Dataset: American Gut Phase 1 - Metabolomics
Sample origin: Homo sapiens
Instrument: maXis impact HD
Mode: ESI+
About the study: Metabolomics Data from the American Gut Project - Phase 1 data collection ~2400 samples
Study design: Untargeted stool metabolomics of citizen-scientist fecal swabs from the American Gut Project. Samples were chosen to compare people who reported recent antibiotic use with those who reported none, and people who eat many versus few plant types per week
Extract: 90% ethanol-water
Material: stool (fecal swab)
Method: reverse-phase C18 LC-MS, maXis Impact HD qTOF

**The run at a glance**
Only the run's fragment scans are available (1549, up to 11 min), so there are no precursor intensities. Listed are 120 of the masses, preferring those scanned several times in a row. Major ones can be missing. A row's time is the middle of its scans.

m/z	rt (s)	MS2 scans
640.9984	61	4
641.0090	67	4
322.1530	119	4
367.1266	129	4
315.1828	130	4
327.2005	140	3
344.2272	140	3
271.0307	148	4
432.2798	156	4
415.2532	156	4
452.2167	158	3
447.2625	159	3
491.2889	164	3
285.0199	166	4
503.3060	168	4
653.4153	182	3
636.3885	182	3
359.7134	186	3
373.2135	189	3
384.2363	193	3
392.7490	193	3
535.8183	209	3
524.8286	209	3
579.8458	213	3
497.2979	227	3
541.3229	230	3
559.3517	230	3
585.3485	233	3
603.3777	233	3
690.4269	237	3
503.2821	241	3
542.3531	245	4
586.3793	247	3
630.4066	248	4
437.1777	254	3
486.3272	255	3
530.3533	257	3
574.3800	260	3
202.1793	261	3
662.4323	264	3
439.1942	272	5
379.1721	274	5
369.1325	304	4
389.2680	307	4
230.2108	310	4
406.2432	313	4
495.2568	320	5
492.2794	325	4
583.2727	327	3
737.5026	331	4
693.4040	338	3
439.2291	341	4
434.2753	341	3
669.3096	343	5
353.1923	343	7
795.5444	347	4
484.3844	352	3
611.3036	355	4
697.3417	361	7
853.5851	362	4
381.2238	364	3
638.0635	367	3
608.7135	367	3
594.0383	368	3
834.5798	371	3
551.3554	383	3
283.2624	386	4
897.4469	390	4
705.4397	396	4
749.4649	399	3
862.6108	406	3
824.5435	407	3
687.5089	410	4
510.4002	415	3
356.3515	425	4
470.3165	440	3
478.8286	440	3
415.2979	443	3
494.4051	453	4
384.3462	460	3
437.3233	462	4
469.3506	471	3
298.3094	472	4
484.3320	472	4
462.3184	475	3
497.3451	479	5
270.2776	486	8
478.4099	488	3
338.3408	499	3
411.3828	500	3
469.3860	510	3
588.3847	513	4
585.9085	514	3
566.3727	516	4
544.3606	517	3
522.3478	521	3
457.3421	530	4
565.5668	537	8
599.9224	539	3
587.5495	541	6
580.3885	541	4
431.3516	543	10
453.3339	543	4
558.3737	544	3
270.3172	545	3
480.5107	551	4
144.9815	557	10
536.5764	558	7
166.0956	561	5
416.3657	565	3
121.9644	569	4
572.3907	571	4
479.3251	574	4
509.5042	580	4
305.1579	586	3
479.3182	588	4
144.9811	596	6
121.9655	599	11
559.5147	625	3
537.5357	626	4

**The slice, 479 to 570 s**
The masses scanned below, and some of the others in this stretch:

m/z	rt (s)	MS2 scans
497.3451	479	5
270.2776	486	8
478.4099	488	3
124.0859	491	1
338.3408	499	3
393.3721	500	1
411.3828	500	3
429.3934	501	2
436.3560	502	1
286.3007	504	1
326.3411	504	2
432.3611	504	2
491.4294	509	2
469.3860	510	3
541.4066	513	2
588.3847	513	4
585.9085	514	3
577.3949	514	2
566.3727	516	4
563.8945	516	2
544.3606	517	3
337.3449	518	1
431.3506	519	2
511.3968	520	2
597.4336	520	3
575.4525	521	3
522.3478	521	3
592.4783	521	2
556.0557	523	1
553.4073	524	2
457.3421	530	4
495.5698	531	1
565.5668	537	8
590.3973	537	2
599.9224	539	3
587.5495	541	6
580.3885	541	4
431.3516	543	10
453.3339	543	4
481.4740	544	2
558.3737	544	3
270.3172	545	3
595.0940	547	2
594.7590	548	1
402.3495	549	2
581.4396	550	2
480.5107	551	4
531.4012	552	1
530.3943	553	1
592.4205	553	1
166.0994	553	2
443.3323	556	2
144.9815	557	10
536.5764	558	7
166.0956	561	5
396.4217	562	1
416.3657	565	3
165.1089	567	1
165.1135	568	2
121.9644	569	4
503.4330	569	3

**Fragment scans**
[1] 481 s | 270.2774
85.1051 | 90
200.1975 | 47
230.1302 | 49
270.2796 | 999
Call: The ion is C17H36NO+. This scan alone may not settle the call.

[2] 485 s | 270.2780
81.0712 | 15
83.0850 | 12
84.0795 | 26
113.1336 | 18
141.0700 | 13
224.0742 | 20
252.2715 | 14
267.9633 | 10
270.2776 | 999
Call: The ion is C17H36NO+. This scan alone may not settle the call.

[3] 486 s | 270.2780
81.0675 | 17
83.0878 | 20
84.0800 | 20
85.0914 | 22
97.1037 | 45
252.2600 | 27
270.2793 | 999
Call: The ion is C17H36NO+. This scan alone may not settle the call.

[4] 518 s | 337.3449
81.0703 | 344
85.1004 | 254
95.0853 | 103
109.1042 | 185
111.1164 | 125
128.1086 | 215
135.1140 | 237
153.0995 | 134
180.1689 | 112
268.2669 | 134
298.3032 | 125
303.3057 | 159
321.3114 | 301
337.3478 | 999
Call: Ion formula probably C23H45O+. This scan alone may not settle the call.

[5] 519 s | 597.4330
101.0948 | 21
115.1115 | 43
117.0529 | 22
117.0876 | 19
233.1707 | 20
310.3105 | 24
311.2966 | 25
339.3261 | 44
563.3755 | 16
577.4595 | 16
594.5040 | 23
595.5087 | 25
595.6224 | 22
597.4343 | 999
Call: Ion formula probably C32H62NaO8+. This ion alone may not settle the call.

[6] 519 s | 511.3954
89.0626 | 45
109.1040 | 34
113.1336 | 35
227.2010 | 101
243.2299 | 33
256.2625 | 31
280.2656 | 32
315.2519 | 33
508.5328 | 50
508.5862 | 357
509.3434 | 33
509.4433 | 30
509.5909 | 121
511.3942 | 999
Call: Ion formula probably C28H56NaO6+. This scan alone may not settle the call.

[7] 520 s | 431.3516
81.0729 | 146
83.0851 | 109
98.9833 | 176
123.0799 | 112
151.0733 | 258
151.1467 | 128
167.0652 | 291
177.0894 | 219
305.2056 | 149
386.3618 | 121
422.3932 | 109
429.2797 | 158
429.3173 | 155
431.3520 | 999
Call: Ion formula probably C28H47O3+.

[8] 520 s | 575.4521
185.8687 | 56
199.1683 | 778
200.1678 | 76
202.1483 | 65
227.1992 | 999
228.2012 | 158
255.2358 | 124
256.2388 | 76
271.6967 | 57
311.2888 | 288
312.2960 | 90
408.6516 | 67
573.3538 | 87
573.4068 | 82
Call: Ion formula probably C32H63O8+. This scan alone may not settle the call. Estimated probability 0.79.
Peak assignments: 199.1683: C12H23O2+ | 227.1992: C14H27O2+

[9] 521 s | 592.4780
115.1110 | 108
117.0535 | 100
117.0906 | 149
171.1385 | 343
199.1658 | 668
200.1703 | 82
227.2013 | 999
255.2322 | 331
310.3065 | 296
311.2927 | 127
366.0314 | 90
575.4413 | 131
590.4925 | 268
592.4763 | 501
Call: Ion formula probably C32H66NO8+. This ion alone may not settle the call. Estimated probability 0.73.
Peak assignments: 115.1110: C7H15O+ | 117.0535: C5H9O3+ | 117.0906: C6H13O2+ | 171.1385: C10H19O2+ | 227.2013: C14H27O2+ | 255.2322: C16H31O2+ | 311.2927: C20H39O2+ | 592.4763: C32H66NO8+ precursor

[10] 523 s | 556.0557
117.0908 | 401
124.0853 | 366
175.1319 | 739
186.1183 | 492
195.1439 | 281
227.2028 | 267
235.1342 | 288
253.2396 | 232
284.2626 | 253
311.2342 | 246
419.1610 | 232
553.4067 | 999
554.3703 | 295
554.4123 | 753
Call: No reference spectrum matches. No confident formula.

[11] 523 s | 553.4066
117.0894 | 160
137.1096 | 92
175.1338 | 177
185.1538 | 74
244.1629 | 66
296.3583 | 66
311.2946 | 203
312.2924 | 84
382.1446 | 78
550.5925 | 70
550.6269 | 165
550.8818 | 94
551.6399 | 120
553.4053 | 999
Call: Ion formula probably C30H58NaO7+. This scan alone may not settle the call.

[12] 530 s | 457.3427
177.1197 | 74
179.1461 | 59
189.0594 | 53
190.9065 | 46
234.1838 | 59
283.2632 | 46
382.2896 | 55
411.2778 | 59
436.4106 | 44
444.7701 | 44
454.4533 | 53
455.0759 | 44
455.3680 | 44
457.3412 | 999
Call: Ion formula probably C28H45N2O3+. This scan alone may not settle the call.

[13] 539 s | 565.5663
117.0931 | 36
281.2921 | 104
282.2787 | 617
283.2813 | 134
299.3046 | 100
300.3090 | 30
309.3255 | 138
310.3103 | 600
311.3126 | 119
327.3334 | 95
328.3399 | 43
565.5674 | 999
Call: Likely N-[2-(hexadecanoylamino)ethyl]octadecanamide, CCCCCCCCCCCCCCCCCC(=O)NCCNC(=O)CCCCCCCCCCCCCCC or a close isomer (C36H72N2O2, [M+H]+). This scan alone may not settle the call. Estimated probability 0.74.
Peak assignments: 282.2787: C18H36NO+ | 299.3046: C18H39N2O+ | 309.3255: C20H41N2+ | 310.3103: C20H40NO+ | 565.5674: C36H73N2O2+ precursor

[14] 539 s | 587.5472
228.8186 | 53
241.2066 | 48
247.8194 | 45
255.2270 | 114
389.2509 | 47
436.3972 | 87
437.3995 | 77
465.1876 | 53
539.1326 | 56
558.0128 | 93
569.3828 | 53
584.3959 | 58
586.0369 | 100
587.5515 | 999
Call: Elutes with scan 13, and the two masses fit one molecule, C36H72N2O2, as [M+H]+ there and [M+Na]+ here. That would make the ion C36H72N2NaO2+.

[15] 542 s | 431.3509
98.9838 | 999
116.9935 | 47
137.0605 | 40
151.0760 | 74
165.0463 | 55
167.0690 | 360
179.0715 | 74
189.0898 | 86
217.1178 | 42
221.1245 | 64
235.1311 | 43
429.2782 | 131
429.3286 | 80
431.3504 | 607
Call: Ion formula probably C28H47O3+. This scan alone may not settle the call. Some main peaks are unassigned, so the spectrum may be mixed.

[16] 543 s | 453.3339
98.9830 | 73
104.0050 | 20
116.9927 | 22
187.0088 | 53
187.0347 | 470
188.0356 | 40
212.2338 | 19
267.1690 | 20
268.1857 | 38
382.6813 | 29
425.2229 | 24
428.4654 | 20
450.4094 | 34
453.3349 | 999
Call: Ion formula probably C30H45O3+. This scan alone may not settle the call.

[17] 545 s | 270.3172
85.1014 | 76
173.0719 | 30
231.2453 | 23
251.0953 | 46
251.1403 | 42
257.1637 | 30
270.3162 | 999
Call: Ion formula probably C18H40N+. This scan alone may not settle the call.

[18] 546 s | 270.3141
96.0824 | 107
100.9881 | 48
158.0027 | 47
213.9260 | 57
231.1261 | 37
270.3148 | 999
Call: Ion formula probably C18H40N+. This scan alone may not settle the call.

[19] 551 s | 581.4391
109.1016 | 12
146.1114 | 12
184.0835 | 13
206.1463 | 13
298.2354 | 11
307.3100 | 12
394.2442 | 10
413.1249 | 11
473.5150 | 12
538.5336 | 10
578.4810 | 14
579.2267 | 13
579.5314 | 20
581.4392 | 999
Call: Ion formula probably C32H62NaO7+. This ion alone may not settle the call.

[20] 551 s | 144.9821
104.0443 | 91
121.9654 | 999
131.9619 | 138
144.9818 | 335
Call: Reads as inorganic or metal-containing ion. Estimated probability 0.80.

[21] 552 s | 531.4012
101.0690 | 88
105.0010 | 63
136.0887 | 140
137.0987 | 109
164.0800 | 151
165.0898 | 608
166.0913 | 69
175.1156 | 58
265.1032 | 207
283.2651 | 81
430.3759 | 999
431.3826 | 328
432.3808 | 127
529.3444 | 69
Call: Ion formula probably C33H55O5+. This scan alone may not settle the call.

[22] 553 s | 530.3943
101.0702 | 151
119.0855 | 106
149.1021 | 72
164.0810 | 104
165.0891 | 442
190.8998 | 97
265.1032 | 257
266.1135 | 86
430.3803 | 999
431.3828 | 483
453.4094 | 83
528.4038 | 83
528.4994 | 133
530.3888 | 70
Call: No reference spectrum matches. No confident formula. By mass alone: 119.0855 C9H11+, 101.0702 C4H9N2O+.

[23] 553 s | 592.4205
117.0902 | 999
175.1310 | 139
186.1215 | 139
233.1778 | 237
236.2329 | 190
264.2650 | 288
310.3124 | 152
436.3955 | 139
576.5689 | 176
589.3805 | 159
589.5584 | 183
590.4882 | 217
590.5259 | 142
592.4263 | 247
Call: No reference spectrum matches. No confident formula.

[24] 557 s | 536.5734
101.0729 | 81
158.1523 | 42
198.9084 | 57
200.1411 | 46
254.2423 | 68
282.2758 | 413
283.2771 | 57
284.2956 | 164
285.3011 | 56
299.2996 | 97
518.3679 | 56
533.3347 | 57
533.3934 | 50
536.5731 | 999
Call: Ion formula probably C36H74NO+. This scan alone may not settle the call.

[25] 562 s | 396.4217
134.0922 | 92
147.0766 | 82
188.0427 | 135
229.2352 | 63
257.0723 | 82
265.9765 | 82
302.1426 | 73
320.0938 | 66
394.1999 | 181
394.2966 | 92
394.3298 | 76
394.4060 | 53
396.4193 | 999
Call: Ion formula probably C26H54NO+. This scan alone may not settle the call.

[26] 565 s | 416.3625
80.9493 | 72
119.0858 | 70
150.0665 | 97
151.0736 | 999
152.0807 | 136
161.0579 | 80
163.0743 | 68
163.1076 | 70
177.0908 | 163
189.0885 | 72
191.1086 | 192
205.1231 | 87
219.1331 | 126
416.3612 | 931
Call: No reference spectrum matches. Tentative formulas, best first: C26H46N3O+, score 0.09. By mass alone: 152.0807 C7H10N3O+, 119.0858 C9H11+.

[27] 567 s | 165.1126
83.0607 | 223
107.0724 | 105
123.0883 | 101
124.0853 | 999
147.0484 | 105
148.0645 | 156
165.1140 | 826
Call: Ion formula probably C8H13N4+. This scan alone may not settle the call. Some main peaks are unassigned, so the spectrum may be mixed.

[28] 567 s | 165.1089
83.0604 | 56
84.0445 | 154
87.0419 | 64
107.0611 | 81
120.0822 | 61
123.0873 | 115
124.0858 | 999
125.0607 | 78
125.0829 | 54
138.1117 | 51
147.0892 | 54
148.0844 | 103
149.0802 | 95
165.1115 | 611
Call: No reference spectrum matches. No confident formula.

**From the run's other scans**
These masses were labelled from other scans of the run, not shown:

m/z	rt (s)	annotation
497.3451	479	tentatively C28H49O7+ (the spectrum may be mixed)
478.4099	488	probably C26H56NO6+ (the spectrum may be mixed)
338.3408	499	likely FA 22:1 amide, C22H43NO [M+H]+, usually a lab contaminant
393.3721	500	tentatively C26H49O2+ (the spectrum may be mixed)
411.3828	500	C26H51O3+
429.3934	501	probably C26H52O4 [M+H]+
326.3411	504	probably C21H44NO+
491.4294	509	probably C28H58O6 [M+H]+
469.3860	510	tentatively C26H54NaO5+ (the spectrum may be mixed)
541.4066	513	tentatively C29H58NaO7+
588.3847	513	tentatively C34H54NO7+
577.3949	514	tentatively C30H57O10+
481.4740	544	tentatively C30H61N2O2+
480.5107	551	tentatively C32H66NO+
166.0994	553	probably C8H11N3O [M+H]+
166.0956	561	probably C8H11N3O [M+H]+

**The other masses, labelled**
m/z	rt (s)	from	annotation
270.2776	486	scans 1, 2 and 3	probably C17H36NO+
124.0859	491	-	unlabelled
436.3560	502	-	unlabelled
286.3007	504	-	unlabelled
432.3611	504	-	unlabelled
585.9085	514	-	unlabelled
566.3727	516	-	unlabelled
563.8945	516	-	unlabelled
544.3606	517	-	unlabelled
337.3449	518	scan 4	tentatively C23H45O+
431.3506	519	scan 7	tentatively C28H47O3+
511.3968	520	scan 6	tentatively C28H56NaO6+
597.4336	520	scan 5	tentatively C32H62NaO8+
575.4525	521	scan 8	tentatively C32H63O8+
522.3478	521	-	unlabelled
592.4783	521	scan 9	tentatively C32H66NO8+
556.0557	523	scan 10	unlabelled
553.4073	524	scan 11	tentatively C30H58NaO7+
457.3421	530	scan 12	tentatively C28H45N2O3+
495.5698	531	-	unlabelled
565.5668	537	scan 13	likely N-[2-(hexadecanoylamino)ethyl]octadecanamide or an isomer, C36H72N2O2 [M+H]+, usually a lab contaminant
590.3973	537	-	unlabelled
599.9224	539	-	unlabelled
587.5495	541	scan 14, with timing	probably [M+Na]+ of the molecule that gives 565.5668 (likely N-[2-(hexadecanoylamino)ethyl]octadecanamide or an isomer), usually a lab contaminant
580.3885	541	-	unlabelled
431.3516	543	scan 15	tentatively C28H47O3+ (the spectrum may be mixed)
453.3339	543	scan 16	tentatively C30H45O3+
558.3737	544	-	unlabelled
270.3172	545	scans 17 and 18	tentatively C18H40N+
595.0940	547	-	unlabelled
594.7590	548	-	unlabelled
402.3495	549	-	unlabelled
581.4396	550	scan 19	tentatively C32H62NaO7+
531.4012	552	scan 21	tentatively C33H55O5+
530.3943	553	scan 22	unlabelled
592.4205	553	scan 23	unlabelled
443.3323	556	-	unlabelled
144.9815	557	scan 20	probably an inorganic or metal-containing ion
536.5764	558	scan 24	tentatively C36H74NO+
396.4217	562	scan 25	tentatively C26H54NO+
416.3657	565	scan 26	unlabelled
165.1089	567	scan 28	unlabelled
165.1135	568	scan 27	tentatively C8H13N4+ (the spectrum may be mixed)
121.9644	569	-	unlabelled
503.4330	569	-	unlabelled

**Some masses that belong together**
- At 537 s, 2 masses probably come from one molecule, likely N-[2-(hexadecanoylamino)ethyl]octadecanamide or an isomer (C36H72N2O2), usually a lab contaminant: 565.5668 [M+H]+ and 587.5495 [M+Na]+.